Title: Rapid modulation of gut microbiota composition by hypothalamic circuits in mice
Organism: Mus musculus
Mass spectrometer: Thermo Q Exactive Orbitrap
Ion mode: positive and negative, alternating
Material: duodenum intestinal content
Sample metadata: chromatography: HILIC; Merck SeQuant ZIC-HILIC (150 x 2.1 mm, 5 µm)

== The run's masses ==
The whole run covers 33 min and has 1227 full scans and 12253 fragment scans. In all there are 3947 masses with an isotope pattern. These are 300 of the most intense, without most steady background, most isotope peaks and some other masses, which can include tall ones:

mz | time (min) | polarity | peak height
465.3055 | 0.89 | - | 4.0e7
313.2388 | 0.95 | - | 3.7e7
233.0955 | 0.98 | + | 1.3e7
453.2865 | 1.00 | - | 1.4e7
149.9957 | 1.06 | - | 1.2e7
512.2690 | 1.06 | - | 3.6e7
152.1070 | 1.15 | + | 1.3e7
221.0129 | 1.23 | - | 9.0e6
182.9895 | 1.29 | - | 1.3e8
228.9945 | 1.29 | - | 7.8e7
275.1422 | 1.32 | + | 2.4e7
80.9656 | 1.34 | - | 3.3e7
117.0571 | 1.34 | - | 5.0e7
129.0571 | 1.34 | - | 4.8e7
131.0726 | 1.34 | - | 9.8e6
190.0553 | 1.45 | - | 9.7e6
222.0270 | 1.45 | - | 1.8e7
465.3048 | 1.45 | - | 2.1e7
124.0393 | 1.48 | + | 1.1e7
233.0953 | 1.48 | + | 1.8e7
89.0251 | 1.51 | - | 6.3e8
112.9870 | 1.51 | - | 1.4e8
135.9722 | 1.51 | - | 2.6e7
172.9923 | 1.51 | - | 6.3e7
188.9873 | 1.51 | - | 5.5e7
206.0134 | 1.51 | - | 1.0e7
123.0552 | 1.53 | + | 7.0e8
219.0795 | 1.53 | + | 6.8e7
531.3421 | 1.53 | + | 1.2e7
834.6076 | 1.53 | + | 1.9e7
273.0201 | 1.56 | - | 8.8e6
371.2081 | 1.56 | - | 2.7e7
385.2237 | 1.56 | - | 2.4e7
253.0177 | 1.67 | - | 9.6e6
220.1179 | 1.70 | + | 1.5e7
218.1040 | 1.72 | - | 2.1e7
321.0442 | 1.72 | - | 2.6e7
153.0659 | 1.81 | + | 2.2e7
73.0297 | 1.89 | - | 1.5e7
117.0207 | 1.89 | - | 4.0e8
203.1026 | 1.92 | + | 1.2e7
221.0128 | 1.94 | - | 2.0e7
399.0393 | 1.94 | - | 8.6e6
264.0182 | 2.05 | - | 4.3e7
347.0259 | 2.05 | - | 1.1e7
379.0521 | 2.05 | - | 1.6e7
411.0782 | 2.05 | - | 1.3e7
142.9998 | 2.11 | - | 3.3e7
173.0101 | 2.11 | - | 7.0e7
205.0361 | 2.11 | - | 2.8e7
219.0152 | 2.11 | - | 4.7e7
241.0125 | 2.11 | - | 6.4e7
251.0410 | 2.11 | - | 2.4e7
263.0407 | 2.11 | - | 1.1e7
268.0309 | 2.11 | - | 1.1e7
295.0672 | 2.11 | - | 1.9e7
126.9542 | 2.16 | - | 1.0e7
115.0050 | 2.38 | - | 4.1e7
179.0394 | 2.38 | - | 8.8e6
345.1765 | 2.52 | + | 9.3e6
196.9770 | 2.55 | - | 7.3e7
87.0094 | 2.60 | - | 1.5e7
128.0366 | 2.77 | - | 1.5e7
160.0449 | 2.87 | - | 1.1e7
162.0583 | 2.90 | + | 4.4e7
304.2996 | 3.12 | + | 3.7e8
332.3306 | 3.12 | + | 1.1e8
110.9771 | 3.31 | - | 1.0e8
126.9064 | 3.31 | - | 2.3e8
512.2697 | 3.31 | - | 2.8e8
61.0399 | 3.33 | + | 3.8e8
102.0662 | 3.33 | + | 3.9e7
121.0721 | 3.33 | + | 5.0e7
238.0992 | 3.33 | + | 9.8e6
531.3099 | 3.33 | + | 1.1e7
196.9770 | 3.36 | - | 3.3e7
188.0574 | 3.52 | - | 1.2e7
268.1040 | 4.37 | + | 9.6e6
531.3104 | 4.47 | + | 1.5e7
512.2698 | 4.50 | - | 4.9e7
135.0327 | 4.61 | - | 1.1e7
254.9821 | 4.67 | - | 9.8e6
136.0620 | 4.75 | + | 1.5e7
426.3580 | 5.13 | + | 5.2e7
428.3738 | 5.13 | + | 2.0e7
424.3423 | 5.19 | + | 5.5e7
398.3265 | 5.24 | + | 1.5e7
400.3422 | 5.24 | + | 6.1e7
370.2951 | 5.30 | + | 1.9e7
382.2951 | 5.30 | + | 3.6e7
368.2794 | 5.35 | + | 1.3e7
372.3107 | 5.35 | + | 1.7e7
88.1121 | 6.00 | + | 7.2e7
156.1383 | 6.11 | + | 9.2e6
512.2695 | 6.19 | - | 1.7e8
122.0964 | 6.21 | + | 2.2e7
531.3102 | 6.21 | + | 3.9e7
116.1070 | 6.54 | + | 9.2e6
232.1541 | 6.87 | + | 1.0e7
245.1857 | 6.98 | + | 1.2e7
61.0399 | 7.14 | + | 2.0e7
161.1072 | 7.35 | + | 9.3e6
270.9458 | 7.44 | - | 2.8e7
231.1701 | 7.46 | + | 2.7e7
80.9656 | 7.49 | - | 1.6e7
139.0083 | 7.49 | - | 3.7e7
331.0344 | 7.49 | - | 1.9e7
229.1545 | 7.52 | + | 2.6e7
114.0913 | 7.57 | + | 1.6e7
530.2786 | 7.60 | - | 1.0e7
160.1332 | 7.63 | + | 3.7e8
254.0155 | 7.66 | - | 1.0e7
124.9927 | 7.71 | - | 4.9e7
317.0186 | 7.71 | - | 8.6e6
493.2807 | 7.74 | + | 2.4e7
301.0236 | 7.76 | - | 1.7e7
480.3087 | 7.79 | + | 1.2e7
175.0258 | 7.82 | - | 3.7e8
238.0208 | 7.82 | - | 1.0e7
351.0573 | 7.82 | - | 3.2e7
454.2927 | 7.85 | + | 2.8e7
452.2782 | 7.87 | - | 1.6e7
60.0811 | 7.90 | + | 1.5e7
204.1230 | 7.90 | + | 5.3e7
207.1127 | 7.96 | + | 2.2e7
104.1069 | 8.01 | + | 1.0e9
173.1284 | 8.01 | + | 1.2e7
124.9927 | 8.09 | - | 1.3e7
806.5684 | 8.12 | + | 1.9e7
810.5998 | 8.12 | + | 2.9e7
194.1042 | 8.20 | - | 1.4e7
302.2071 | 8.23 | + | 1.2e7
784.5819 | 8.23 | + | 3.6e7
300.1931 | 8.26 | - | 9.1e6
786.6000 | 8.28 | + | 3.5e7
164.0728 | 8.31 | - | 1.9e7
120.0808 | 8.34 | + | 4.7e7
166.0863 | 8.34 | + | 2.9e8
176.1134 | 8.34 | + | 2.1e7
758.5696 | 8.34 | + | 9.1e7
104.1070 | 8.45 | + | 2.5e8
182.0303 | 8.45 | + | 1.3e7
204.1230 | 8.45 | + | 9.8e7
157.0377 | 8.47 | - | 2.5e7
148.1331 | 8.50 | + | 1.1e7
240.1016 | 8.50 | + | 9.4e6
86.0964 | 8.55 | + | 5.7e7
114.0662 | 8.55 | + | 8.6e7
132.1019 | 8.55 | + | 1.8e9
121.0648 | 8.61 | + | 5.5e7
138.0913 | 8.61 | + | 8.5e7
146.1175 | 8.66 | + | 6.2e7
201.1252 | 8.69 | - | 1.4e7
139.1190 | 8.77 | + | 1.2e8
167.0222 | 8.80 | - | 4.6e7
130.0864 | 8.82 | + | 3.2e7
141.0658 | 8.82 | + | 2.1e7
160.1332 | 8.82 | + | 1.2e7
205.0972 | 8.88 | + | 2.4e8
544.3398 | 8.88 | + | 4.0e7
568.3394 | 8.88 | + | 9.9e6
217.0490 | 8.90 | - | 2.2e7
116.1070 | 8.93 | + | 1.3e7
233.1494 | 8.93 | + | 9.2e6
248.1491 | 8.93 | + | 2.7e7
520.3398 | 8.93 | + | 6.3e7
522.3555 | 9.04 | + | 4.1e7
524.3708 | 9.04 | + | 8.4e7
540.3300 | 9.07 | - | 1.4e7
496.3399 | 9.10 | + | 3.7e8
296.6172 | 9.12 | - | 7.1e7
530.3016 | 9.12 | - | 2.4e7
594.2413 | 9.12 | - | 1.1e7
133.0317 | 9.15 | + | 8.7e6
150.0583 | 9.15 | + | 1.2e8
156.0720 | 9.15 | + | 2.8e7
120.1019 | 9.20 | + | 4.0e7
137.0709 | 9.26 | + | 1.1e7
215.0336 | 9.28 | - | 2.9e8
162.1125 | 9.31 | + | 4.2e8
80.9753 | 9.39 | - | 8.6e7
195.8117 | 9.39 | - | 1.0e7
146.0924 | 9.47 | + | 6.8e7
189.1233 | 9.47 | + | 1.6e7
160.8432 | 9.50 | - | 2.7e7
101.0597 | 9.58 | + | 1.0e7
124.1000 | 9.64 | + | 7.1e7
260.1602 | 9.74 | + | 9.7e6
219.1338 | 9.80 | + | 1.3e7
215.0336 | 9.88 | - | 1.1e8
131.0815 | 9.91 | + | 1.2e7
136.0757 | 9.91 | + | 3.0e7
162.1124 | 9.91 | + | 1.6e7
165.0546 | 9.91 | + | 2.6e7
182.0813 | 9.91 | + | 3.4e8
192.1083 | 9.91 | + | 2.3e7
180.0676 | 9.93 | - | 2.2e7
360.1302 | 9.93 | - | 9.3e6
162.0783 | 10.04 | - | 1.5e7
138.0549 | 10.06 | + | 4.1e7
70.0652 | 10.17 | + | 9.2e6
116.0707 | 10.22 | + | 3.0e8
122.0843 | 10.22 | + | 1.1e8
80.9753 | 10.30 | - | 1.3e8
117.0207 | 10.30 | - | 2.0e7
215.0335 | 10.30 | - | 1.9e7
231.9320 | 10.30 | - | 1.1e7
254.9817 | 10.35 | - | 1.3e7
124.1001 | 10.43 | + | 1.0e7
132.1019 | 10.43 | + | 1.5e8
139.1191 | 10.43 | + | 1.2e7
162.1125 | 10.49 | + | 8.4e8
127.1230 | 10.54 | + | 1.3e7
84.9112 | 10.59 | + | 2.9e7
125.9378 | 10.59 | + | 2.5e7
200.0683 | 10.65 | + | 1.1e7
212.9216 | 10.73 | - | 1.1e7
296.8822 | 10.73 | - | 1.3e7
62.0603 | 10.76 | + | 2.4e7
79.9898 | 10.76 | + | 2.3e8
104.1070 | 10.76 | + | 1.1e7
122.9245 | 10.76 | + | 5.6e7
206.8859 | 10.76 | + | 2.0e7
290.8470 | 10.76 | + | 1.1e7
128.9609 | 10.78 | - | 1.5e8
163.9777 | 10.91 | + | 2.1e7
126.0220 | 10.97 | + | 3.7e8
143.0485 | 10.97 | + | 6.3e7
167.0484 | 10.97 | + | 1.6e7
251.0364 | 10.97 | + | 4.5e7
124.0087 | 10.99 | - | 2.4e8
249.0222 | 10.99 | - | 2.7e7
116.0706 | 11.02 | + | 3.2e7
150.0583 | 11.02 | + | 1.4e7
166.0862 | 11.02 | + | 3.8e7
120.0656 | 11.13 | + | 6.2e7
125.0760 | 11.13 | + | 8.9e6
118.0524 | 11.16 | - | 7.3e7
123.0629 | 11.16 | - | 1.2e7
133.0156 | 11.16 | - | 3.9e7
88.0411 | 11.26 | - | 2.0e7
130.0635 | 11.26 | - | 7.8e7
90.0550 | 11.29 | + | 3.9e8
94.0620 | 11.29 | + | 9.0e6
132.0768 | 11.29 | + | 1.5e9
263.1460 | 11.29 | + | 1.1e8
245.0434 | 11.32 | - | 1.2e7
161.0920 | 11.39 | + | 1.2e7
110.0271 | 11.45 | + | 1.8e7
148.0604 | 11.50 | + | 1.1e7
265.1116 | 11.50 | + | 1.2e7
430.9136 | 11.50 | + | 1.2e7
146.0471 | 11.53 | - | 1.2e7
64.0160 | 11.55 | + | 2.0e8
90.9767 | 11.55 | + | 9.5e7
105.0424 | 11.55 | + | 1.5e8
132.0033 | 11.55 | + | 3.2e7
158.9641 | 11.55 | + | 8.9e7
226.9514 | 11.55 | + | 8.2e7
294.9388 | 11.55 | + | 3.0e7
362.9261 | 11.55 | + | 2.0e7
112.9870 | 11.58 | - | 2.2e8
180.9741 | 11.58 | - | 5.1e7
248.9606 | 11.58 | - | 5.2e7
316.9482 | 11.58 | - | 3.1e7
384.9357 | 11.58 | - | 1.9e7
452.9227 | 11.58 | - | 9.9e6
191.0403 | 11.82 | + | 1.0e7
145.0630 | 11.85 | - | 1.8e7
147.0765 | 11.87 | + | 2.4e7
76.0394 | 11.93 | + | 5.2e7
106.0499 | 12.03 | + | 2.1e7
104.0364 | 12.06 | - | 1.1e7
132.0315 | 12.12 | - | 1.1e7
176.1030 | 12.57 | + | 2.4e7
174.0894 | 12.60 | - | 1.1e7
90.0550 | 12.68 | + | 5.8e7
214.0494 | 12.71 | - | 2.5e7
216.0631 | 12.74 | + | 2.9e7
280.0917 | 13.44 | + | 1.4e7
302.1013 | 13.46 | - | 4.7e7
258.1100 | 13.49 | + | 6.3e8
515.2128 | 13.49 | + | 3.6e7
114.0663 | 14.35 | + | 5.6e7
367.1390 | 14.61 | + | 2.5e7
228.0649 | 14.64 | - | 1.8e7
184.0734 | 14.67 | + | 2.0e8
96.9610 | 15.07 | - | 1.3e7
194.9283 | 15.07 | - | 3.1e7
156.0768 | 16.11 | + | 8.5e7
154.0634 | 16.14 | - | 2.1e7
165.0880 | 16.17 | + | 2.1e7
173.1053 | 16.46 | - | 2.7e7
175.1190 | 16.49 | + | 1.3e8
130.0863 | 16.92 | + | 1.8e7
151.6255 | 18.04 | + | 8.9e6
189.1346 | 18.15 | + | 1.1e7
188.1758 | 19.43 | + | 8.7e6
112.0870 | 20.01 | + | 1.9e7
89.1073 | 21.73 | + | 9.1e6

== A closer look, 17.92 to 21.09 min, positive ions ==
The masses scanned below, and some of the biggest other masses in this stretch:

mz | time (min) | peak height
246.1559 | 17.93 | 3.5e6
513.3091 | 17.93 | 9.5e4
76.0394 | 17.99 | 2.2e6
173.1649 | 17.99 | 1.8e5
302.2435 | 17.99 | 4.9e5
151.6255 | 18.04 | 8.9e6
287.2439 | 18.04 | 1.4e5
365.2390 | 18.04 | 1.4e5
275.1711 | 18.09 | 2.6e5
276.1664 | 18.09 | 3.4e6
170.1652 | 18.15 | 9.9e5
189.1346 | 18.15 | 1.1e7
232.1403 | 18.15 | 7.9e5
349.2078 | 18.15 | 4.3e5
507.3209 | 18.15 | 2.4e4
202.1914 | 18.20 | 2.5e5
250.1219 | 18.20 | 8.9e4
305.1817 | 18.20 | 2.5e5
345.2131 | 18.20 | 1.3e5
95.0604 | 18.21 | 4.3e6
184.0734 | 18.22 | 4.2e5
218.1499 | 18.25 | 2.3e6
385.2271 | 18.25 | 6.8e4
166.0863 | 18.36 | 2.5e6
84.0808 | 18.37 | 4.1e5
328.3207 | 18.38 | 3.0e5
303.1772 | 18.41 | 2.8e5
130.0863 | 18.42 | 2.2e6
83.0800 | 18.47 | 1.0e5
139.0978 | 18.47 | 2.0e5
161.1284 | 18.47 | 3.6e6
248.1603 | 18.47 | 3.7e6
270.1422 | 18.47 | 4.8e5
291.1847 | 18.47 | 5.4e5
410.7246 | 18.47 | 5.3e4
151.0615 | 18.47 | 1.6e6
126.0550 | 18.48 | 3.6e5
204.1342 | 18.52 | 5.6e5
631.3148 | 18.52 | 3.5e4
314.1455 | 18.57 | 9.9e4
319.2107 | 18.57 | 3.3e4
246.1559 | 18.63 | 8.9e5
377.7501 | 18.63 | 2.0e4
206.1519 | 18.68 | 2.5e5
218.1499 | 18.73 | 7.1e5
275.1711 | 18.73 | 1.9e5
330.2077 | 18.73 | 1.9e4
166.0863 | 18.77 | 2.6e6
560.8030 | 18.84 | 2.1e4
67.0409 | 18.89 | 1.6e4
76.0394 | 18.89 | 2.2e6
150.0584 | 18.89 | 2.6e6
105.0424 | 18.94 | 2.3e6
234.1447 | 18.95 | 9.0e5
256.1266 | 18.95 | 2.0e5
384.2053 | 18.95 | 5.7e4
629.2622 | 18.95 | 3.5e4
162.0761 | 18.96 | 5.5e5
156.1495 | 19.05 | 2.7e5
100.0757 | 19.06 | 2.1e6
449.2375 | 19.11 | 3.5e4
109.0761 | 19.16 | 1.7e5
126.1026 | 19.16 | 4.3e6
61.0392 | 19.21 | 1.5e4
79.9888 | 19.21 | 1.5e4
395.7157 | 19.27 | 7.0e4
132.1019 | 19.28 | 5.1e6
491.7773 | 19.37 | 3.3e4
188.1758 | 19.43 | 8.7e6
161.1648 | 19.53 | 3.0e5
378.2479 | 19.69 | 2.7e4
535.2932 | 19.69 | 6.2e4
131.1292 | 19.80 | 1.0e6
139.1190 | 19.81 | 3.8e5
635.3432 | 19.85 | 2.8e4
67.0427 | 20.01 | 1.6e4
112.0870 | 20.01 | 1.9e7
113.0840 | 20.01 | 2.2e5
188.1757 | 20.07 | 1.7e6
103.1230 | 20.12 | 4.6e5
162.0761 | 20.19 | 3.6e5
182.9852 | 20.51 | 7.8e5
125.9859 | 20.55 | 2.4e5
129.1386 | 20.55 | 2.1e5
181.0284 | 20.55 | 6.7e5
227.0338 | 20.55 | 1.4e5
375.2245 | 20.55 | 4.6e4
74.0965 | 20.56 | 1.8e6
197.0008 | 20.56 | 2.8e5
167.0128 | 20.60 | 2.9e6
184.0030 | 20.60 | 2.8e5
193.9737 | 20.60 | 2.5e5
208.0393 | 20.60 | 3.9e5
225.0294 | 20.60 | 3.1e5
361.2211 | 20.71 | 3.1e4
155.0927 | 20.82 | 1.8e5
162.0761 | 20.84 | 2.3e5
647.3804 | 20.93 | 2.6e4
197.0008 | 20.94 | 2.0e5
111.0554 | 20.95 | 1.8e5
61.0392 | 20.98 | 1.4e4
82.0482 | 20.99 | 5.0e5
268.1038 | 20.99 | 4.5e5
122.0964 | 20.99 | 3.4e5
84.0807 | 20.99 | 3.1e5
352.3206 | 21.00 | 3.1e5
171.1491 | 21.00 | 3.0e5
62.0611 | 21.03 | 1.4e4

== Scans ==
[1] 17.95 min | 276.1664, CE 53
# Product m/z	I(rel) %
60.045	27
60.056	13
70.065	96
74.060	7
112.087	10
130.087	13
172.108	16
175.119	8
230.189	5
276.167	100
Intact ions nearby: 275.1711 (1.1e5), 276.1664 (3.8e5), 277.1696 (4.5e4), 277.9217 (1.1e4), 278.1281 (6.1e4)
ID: C10H22N5O4+; most likely C10H21N5O4 as [M+H]+. No structure assigned. (p = 0.94). Class: Carboxylic acids and derivatives.
Peak formulas, by exact mass: m/z 60.045 C2H6NO+; m/z 70.065 C4H8N+; m/z 74.060 C3H8NO+; m/z 112.087 C5H10N3+; m/z 130.087 C6H12NO2+; m/z 172.108 C7H14N3O2+; m/z 175.119 C6H15N4O2+; m/z 276.167 precursor

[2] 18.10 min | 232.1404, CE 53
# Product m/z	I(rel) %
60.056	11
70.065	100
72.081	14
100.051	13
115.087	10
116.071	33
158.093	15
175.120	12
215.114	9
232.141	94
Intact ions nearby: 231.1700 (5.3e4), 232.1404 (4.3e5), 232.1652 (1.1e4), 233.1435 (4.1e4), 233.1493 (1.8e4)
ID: C8H18N5O3+; most likely C8H17N5O3 as [M+H]+. No structure assigned. (p = 0.94). Class: Carboxylic acids and derivatives.
Peak formulas, by exact mass: m/z 70.065 C4H8N+; m/z 72.081 C4H10N+; m/z 100.051 C3H6N3O+; m/z 115.087 C5H11N2O+; m/z 116.071 C5H10NO2+; m/z 158.093 C6H12N3O2+; m/z 175.120 C6H15N4O2+; m/z 215.114 C8H15N4O3+; m/z 232.141 precursor

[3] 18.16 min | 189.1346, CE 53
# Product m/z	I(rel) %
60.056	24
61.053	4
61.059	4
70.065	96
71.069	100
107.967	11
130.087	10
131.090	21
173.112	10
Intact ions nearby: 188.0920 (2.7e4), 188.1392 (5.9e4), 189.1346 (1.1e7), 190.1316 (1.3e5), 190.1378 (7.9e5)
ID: C7H17N4O2+; most likely C7H16N4O2 as [M+H]+. No structure assigned. Much of the strong signal is not assigned to this ion.

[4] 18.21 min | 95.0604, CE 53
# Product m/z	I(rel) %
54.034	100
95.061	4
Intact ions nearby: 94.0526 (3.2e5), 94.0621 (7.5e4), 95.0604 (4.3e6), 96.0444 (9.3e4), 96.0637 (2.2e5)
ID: The ion is C5H7N2+. (p = 1.00).
Peak formulas, by exact mass: m/z 54.034 C3H4N+; m/z 95.061 precursor

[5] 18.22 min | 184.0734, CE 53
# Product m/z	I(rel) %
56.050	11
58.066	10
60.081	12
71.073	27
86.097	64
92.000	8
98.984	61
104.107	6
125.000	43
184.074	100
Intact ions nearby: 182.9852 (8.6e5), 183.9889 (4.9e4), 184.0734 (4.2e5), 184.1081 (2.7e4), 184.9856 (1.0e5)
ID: The ion is C5H15NO4P+. (p = 1.00).
Peak formulas, by exact mass: m/z 56.050 C3H6N+; m/z 58.066 C3H8N+; m/z 60.081 C3H10N+; m/z 86.097 C5H12N+; m/z 98.984 H4O4P+; m/z 104.107 C5H14NO+; m/z 125.000 C2H6O4P+; m/z 184.074 precursor

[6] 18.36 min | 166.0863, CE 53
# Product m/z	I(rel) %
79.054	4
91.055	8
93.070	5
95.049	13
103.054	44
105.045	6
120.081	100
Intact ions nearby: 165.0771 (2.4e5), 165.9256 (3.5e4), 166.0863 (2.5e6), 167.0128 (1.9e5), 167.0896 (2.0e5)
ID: [M+H]+ of Phenylalanine (C9H11NO2); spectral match. NC(Cc1ccccc1)C(=O)O Isomers are not excluded.
Peak formulas, by exact mass: m/z 79.054 C6H7+ (*c1ccccc1); m/z 91.055 C7H7+ benzyl/tropylium; m/z 93.070 C7H9+ (*Cc1ccccc1); m/z 95.049 C6H7O+; m/z 103.054 C8H7+; m/z 120.081 C8H10N+ phenylalanine immonium

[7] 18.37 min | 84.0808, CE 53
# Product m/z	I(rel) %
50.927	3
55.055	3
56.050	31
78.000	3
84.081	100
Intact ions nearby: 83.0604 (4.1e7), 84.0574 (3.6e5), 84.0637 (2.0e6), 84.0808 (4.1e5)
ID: The ion is C5H10N+. Possibly formed in the source. (p = 1.00).
Peak formulas, by exact mass: m/z 55.055 C4H7+; m/z 56.050 C3H6N+; m/z 84.081 precursor

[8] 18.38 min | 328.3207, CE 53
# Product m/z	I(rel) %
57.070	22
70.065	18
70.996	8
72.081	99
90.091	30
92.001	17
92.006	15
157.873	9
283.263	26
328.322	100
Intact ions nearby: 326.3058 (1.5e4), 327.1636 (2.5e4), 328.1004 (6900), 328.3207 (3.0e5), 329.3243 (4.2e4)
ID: C20H42NO2+; most likely C20H41NO2 as [M+H]+. No structure assigned. (p = 0.97). Class: Fatty Acyls.
Peak formulas, by exact mass: m/z 57.070 C4H9+; m/z 70.065 C4H8N+; m/z 72.081 C4H10N+; m/z 90.091 C4H12NO+; m/z 283.263 C18H35O2+; m/z 328.322 precursor
Chance of each structure for C20H41NO2 [M+H]+: 0.16 2-(dimethylamino)ethyl hexadecanoate, CCCCCCCCCCCCCCCC(=O)OCCN(C)C; 0.09 1-(dimethylamino)ethyl hexadecanoate, CCCCCCCCCCCCCCCC(=O)OC(C)N(C)C; 0.75 none of these

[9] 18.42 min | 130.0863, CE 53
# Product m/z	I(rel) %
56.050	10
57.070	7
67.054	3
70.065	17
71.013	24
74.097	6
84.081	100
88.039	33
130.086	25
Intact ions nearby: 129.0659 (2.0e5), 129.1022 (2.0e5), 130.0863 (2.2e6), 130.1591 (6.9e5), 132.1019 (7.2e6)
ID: The ion is C6H12NO2+. (p = 1.00). Class: Carboxylic acids and derivatives. Possibly formed in the source.
Peak formulas, by exact mass: m/z 56.050 C3H6N+; m/z 57.070 C4H9+; m/z 70.065 C4H8N+; m/z 71.013 C3H3O2+; m/z 74.097 C4H12N+; m/z 84.081 C5H10N+; m/z 88.039 C3H6NO2+; m/z 130.086 precursor

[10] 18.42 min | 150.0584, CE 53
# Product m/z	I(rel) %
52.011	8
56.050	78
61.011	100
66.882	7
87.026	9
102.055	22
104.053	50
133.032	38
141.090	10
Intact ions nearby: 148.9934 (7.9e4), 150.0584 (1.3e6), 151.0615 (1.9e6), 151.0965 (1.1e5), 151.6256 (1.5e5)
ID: Level 2: Methionine | C5H11NO2S | [M+H]+ | CSCCC(N)C(=O)O Isomers are not excluded.
Peak formulas, by exact mass: m/z 56.050 C3H6N+; m/z 61.011 C2H5S+; m/z 87.026 C4H7S+; m/z 102.055 C4H8NO2+; m/z 104.053 C4H10NS+; m/z 133.032 C5H9O2S+

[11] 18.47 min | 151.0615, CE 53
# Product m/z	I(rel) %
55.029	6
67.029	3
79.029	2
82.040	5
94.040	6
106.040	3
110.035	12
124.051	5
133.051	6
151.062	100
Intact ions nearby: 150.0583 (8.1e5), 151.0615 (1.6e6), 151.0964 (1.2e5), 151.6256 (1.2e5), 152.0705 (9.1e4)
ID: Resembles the [M+H]+ spectrum of Hypoxanthine (O=c1[nH]cnc2[nH]cnc12, m/z 137.0458); the precursor differs by +CH2. So [M+H]+ of C6H6N4O. Reads as one more CH2 (methylated form or homolog). The scaffold is a hypothesis.
Peak formulas, by exact mass: m/z 55.029 C2H3N2+; m/z 67.029 C3H3N2+; m/z 79.029 C4H3N2+; m/z 82.040 C3H4N3+; m/z 94.040 C4H4N3+; m/z 106.040 C5H4N3+; m/z 110.035 C4H4N3O+; m/z 124.051 C5H6N3O+; m/z 133.051 C6H5N4+; m/z 151.062 precursor

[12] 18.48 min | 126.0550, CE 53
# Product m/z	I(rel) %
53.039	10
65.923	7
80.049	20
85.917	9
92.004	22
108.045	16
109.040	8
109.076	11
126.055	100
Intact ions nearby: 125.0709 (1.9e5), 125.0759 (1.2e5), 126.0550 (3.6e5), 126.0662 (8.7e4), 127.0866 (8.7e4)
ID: C6H8NO2+; most likely C6H7NO2 as [M+H]+. No structure assigned.

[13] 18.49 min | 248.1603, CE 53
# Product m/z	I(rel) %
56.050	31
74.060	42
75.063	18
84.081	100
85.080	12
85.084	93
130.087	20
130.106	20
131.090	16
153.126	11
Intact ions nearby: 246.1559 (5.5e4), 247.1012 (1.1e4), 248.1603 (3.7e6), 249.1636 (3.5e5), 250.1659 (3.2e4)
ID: C10H22N3O4+; most likely C10H21N3O4 as [M+H]+. No structure assigned. (p = 0.83). Class: Carboxylic acids and derivatives.
Peak formulas, by exact mass: m/z 56.050 C3H6N+; m/z 74.060 C3H8NO+; m/z 84.081 C5H10N+; m/z 130.087 C6H12NO2+

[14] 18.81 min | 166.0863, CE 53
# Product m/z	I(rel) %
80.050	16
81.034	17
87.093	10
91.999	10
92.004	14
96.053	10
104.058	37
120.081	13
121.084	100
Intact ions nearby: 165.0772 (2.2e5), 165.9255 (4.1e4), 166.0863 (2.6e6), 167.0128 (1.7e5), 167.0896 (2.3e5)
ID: The ion is C9H12NO2+. Much of the strong signal is not assigned to this ion.

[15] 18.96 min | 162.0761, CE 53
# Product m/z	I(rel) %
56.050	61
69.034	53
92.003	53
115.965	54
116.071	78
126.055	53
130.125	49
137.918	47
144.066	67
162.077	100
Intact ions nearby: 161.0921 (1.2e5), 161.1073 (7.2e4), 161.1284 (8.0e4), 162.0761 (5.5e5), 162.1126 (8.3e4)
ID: C6H12NO4+; most likely C6H11NO4 as [M+H]+. No structure assigned. (p = 0.89).
Peak formulas, by exact mass: m/z 56.050 C3H6N+; m/z 69.034 C4H5O+; m/z 116.071 C5H10NO2+; m/z 126.055 C6H8NO2+; m/z 144.066 C6H10NO3+; m/z 162.077 precursor
Chance of each structure for C6H11NO4 [M+H]+: 0.17 3-hydroxy-2-(2-oxopropylamino)propanoic acid, CC(=O)CNC(CO)C(=O)O; 0.83 none of these

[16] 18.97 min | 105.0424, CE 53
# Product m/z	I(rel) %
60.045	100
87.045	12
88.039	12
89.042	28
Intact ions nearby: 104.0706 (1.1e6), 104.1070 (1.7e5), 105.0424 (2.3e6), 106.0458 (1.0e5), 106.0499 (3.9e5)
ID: Ion formula probably C4H6N2Na+. Another ion of the same compound would help confirm this. Much of the strong signal is not assigned to this ion.

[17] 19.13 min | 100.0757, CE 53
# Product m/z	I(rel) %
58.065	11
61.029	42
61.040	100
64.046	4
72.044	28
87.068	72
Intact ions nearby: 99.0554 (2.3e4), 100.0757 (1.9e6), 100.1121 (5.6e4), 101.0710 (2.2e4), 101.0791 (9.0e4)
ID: The ion is C5H10NO+. Much of the strong signal is not assigned to this ion.

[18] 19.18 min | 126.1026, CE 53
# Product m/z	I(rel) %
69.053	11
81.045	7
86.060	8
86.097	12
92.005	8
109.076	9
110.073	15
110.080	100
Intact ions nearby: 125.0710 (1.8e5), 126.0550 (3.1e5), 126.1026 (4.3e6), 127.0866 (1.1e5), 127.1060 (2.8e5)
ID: C6H12N3+; most likely C6H11N3 as [M+H]+. No structure assigned. Much of the strong signal is not assigned to this ion.

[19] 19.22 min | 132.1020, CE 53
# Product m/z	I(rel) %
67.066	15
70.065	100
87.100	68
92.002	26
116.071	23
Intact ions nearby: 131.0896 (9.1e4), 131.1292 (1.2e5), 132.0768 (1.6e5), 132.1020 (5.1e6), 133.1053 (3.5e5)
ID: C6H14NO2+; most likely C6H13NO2 as [M+H]+. No structure assigned. (p = 0.71).
Peak formulas, by exact mass: m/z 70.065 C4H8N+; m/z 116.071 C5H10NO2+

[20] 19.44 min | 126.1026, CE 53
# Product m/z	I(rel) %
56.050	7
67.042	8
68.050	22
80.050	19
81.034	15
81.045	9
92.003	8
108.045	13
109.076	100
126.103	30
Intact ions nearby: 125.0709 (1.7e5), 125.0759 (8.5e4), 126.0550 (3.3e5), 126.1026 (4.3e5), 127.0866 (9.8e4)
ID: C6H11N3, [M+H]+: 1-Methylhistamine or an isomer (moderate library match). Cn1cnc(CCN)c1. Class: Organonitrogen compounds.
Peak formulas, by exact mass: m/z 56.050 C3H6N+; m/z 68.050 C4H6N+; m/z 80.050 C5H6N+; m/z 81.045 C4H5N2+; m/z 109.076 C6H9N2+; m/z 126.103 precursor

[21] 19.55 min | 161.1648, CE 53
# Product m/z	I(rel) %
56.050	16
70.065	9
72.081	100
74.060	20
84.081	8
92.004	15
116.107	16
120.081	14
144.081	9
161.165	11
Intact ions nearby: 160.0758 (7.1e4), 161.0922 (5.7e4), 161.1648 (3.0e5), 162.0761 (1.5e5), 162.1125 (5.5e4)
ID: C8H21N2O+; most likely C8H20N2O as [M+H]+. No structure assigned. (p = 0.83). Class: Organonitrogen compounds.
Peak formulas, by exact mass: m/z 56.050 C3H6N+; m/z 70.065 C4H8N+; m/z 72.081 C4H10N+; m/z 74.060 C3H8NO+; m/z 84.081 C5H10N+; m/z 116.107 C6H14NO+; m/z 161.165 precursor
Chance of each structure for C8H20N2O [M+H]+: 0.32 2-[2-(dimethylamino)ethoxy]-N,N-dimethylethanamine, CN(C)CCOCCN(C)C; 0.68 none of these

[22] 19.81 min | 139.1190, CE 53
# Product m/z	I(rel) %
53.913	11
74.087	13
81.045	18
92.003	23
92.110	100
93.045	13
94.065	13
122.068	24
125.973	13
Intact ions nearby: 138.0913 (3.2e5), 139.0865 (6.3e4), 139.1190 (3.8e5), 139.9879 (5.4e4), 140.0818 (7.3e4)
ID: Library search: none. Formula: undetermined.

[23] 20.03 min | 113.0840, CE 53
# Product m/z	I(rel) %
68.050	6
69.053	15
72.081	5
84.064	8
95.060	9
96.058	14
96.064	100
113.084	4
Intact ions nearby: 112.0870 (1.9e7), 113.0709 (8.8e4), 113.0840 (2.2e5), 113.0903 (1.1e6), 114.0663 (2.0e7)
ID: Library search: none. Formula: undetermined. Low-mass fragments fit 72.081 C4H10N+, 68.050 C4H6N+. The spectrum may be mixed.

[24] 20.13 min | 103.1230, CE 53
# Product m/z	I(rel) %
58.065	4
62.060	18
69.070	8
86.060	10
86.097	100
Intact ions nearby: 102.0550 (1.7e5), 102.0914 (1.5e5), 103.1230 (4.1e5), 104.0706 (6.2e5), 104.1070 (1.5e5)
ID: The ion is C5H15N2+. Another ion of the same compound would help confirm this. (p = 0.98).
Peak formulas, by exact mass: m/z 58.065 C3H8N+; m/z 86.097 C5H12N+

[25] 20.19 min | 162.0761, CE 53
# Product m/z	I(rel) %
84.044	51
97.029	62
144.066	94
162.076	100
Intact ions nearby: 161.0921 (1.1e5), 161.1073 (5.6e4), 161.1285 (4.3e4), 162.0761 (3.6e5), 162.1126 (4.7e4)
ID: C6H12NO4+; most likely C6H11NO4 as [M+H]+. No structure assigned. (p = 0.75).
Peak formulas, by exact mass: m/z 84.044 C4H6NO+; m/z 97.029 C5H5O2+; m/z 144.066 C6H10NO3+; m/z 162.076 precursor
Chance of each structure: 0.11 3-amino-3-deoxy-glucopyranose, NC1C(O)C(O)OC(CO)C1O as [M+H-H2O]+; 0.04 8-oxa-6-azabicyclo[3.2.1]octane-2,3,4-triol, OC1C2CNC(O2)C(O)C1O as [M+H]+; 0.85 none of these

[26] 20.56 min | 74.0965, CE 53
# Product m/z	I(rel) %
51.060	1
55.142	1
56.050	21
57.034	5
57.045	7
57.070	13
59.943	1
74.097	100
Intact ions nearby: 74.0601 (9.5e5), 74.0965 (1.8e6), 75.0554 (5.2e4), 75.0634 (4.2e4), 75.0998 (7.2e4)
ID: The ion is C4H12N+.

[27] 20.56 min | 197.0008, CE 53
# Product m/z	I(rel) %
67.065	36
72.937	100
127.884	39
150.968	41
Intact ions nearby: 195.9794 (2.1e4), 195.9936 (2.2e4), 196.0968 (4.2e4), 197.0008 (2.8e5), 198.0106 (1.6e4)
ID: Reads as inorganic or metal-containing ion. (p = 0.65)

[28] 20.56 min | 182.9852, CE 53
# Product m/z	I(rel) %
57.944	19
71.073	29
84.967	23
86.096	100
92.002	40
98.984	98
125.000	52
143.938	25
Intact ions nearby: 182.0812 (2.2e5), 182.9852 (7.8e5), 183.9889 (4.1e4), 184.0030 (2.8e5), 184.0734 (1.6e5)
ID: Reads as inorganic or metal-containing ion. A better scan would help confirm this. (p = 0.78)

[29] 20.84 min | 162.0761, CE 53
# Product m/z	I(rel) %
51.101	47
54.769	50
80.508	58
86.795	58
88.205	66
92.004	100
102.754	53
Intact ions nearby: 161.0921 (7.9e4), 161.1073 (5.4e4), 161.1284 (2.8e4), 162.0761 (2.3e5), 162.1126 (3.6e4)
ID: The ion is C6H12NO4+. A better scan would help confirm this. Much of the strong signal is not assigned to this ion.

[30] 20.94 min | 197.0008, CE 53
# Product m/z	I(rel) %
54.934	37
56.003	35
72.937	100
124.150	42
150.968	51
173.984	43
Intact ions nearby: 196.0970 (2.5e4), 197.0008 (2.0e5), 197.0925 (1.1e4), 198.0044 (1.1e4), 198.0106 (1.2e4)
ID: Reads as inorganic or metal-containing ion. (p = 0.65)

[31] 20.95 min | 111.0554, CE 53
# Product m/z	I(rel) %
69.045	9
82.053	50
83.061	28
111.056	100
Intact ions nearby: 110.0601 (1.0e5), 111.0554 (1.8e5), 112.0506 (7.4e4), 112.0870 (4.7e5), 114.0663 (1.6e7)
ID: [M+H]+ of C5H6N2O; a weak lead is Imidazole-4-acetaldehyde, O=CCc1c[nH]cn1 or something close to it. (p = 0.51).
Peak formulas, by exact mass: m/z 69.045 C3H5N2+; m/z 83.061 C4H7N2+; m/z 111.056 precursor
Chance of each structure for C5H6N2O [M+H]+: 0.42 Imidazole-4-acetaldehyde, O=CCc1c[nH]cn1; 0.58 none of these

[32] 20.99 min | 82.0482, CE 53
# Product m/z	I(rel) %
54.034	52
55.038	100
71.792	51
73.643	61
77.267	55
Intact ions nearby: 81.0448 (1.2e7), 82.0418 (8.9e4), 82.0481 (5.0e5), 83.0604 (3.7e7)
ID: The ion is C4H5N2+. What was isolated is the M+1 isotope of that ion.

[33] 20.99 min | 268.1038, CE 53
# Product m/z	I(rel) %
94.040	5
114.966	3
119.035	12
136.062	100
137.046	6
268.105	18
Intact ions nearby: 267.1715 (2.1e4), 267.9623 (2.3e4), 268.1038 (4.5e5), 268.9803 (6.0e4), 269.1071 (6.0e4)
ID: [M+H]+ of C10H13N5O4, probably Adenosine, Nc1ncnc2c1ncn2C1OC(CO)C(O)C1O. (p = 0.84). Class: Purine nucleosides.
Peak formulas, by exact mass: m/z 94.040 C4H4N3+; m/z 119.035 C5H3N4+; m/z 136.062 C5H6N5+ protonated adenine; m/z 137.046 C5H5N4O+; m/z 268.105 precursor
Chance of each structure for C10H13N5O4 [M+H]+: 0.84 Adenosine, Nc1ncnc2c1ncn2C1OC(CO)C(O)C1O; 0.16 none of these

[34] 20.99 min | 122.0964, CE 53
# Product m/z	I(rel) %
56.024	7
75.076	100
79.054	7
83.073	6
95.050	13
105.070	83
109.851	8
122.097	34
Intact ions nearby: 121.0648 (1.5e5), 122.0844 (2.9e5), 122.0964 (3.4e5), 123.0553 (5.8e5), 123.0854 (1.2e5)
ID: The ion is C8H12N+. The spectrum may be mixed.

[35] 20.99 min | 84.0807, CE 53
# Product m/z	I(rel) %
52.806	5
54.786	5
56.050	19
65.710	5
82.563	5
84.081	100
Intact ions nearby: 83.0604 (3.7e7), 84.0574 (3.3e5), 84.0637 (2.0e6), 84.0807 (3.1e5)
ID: The ion is C5H10N+. A better scan would help confirm this. The spectrum may be mixed.

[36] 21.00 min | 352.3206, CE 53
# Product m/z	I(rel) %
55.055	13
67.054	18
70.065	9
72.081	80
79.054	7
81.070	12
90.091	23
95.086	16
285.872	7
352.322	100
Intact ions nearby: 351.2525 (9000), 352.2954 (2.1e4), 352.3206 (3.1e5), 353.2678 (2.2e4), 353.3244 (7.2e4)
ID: [M+H]+ of C22H41NO2; a weak lead is 2-(dimethylamino)ethyl (9Z,12Z)-octadeca-9,12-dienoate, CCCCCC=CCC=CCCCCCCCC(=O)OCCN(C)C or something close to it. (p = 0.55). Class: Fatty Acyls.
Peak formulas, by exact mass: m/z 55.055 C4H7+; m/z 67.054 C5H7+; m/z 70.065 C4H8N+; m/z 72.081 C4H10N+; m/z 79.054 C6H7+; m/z 81.070 C6H9+; m/z 90.091 C4H12NO+; m/z 95.086 C7H11+; m/z 352.322 precursor

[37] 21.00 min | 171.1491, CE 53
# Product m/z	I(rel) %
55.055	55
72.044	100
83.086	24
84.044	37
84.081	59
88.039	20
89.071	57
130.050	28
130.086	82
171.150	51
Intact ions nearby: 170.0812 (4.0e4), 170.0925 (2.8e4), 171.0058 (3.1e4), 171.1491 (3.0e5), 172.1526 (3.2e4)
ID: Tentatively 3-Cyclohexyl-1,1-dimethylurea, CN(C)C(=O)NC1CCCCC1 (C9H18N2O, [M+H]+). (p = 0.61).
Peak formulas, by exact mass: m/z 55.055 C4H7+; m/z 72.044 C3H6NO+; m/z 83.086 C6H11+; m/z 84.044 C4H6NO+; m/z 84.081 C5H10N+; m/z 89.071 C3H9N2O+; m/z 171.150 precursor
Chance of each structure for C9H18N2O [M+H]+: 0.61 3-Cyclohexyl-1,1-dimethylurea, CN(C)C(=O)NC1CCCCC1; 0.10 N,N,4,4,6-pentamethyl-5,6-dihydro-1,3-oxazin-2-amine, CC1CC(C)(C)N=C(N(C)C)O1; 0.29 none of these

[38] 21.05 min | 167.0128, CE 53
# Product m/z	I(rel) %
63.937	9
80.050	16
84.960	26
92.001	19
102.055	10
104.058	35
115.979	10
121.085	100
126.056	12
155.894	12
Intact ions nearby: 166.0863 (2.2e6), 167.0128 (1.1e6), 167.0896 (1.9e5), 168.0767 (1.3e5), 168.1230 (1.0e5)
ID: Reads as inorganic or metal-containing ion. A better scan would help confirm this. (p = 0.78)

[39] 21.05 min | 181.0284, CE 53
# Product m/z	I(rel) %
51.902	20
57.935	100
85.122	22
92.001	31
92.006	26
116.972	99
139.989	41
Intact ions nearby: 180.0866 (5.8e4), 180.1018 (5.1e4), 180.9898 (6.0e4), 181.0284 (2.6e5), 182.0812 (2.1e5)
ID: Reads as inorganic or metal-containing ion. (p = 0.80)

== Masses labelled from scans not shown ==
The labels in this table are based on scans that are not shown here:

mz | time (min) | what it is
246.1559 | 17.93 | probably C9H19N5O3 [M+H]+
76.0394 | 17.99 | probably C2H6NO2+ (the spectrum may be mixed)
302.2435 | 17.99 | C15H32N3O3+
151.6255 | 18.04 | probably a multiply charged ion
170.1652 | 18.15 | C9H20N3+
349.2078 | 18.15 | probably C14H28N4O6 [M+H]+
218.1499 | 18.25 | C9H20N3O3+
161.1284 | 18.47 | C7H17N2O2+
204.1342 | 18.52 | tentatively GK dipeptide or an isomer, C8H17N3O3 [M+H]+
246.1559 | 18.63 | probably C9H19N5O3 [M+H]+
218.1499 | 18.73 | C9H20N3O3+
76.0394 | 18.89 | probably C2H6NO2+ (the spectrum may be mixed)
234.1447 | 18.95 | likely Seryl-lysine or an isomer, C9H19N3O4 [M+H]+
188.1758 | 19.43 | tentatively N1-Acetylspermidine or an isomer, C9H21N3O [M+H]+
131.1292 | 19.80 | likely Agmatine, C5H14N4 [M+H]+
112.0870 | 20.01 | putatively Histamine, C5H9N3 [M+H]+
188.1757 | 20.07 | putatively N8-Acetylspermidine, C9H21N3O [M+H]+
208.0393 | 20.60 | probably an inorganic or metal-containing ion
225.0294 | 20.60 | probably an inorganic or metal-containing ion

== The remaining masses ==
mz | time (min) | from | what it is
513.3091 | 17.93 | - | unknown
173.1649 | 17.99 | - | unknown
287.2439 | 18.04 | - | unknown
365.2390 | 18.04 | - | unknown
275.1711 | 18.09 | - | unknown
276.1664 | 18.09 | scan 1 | probably C10H21N5O4 [M+H]+
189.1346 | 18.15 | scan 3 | probably C7H16N4O2 [M+H]+ (the spectrum may be mixed)
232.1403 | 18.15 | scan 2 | probably C8H17N5O3 [M+H]+
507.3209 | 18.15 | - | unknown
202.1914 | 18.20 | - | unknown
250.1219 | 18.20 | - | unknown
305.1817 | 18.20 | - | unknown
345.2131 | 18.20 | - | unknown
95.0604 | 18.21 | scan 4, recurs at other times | C5H7N2+ (perhaps background, or a peak's tail)
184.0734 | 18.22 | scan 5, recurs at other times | C5H15NO4P+ (perhaps background, or a peak's tail)
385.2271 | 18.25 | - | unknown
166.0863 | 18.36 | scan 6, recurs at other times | putatively Phenylalanine, C9H11NO2 [M+H]+ (perhaps background, or a peak's tail)
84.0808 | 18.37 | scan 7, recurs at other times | C5H10N+ (perhaps background, or a peak's tail)
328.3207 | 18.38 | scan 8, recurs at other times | probably C20H41NO2 [M+H]+ (perhaps background, or a peak's tail)
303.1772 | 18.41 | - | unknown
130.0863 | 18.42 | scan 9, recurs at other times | C6H12NO2+ (perhaps background, or a peak's tail)
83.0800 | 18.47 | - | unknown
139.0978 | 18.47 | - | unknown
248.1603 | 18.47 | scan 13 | probably C10H21N3O4 [M+H]+
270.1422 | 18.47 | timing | probably [M+Na]+ of the molecule that gives 248.1603 (C10H21N3O4)
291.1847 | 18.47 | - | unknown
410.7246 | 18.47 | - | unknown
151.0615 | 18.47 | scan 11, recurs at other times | probably C6H6N4O [M+H]+ (perhaps background, or a peak's tail)
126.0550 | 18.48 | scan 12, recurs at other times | probably C6H7NO2 [M+H]+ (perhaps background, or a peak's tail)
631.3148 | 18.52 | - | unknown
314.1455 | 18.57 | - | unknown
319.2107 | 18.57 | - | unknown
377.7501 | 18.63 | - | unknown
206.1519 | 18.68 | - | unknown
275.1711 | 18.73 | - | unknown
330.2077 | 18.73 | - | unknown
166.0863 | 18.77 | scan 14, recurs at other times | probably C9H12NO2+ (the spectrum may be mixed) (perhaps background, or a peak's tail)
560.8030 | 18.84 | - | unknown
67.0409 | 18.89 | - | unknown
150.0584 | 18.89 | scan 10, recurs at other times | putatively Methionine, C5H11NO2S [M+H]+ (perhaps background, or a peak's tail)
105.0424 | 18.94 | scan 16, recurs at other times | tentatively C4H6N2Na+ (the spectrum may be mixed) (perhaps background, or a peak's tail)
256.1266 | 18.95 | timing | probably [M+Na]+ of the molecule that gives 234.1447 (likely Seryl-lysine or an isomer)
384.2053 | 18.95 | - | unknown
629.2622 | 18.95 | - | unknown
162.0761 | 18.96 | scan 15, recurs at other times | probably C6H11NO4 [M+H]+ (perhaps background, or a peak's tail)
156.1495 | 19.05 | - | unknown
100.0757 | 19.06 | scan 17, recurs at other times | probably C5H10NO+ (the spectrum may be mixed) (perhaps background, or a peak's tail)
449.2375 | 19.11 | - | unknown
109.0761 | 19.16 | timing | probably [M+H-NH3]+ of the molecule that gives 126.1026 (tentatively 1-Methylhistamine or an isomer)
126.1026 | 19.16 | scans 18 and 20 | tentatively 1-Methylhistamine or an isomer, C6H11N3 [M+H]+
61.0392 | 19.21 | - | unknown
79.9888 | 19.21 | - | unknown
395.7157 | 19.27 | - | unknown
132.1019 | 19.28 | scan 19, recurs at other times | probably C6H13NO2 [M+H]+ (perhaps background, or a peak's tail)
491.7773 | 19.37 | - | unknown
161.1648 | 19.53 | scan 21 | probably C8H20N2O [M+H]+
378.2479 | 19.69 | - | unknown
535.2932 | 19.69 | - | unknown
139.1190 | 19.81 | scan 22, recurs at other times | unknown (perhaps background, or a peak's tail)
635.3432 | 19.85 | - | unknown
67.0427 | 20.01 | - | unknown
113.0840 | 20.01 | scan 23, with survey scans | probably an isotope peak of 112.0870
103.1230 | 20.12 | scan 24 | probably C5H15N2+
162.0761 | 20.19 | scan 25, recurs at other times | probably C6H11NO4 [M+H]+ (perhaps background, or a peak's tail)
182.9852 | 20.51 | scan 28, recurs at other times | probably an inorganic or metal-containing ion (perhaps background, or a peak's tail)
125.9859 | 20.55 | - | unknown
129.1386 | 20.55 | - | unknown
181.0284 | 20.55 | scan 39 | probably an inorganic or metal-containing ion
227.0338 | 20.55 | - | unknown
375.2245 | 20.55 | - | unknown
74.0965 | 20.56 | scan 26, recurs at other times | probably C4H12N+ (perhaps background, or a peak's tail)
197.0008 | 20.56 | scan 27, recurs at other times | probably an inorganic or metal-containing ion (perhaps background, or a peak's tail)
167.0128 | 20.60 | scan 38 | probably an inorganic or metal-containing ion
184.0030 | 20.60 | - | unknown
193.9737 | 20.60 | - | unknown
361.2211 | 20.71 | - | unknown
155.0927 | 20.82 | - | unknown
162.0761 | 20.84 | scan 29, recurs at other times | probably C6H12NO4+ (the spectrum may be mixed) (perhaps background, or a peak's tail)
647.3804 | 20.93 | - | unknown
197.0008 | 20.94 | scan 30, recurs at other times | probably an inorganic or metal-containing ion (perhaps background, or a peak's tail)
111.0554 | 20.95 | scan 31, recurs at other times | tentatively Imidazole-4-acetaldehyde or an isomer, C5H6N2O [M+H]+ (perhaps background, or a peak's tail)
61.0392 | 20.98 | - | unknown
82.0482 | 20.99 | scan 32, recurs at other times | perhaps an isotope peak of C4H5N2+ (perhaps background, or a peak's tail)
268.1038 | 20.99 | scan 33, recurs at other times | likely Adenosine, C10H13N5O4 [M+H]+ (perhaps background, or a peak's tail)
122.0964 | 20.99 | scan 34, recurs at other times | probably C8H12N+ (the spectrum may be mixed) (perhaps background, or a peak's tail)
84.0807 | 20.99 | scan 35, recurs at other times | probably C5H10N+ (the spectrum may be mixed) (perhaps background, or a peak's tail)
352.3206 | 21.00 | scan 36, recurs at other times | tentatively 2-(dimethylamino)ethyl (9Z,12Z)-octadeca-9,12-dienoate or an isomer, C22H41NO2 [M+H]+ (perhaps background, or a peak's tail)
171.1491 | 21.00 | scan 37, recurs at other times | tentatively 3-Cyclohexyl-1,1-dimethylurea, C9H18N2O [M+H]+ (perhaps background, or a peak's tail)
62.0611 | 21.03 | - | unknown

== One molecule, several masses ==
- At 18.47 min, 2 masses probably come from one molecule, C10H21N3O4: 248.1603 [M+H]+ and 270.1422 [M+Na]+.
- At 18.95 min, 2 masses probably come from one molecule, likely Seryl-lysine or an isomer (C9H19N3O4): 234.1447 [M+H]+ and 256.1266 [M+Na]+.
- At 19.16 min, 2 masses probably come from one molecule, tentatively 1-Methylhistamine or an isomer (C6H11N3): 126.1026 [M+H]+ and 109.0761 [M+H-NH3]+.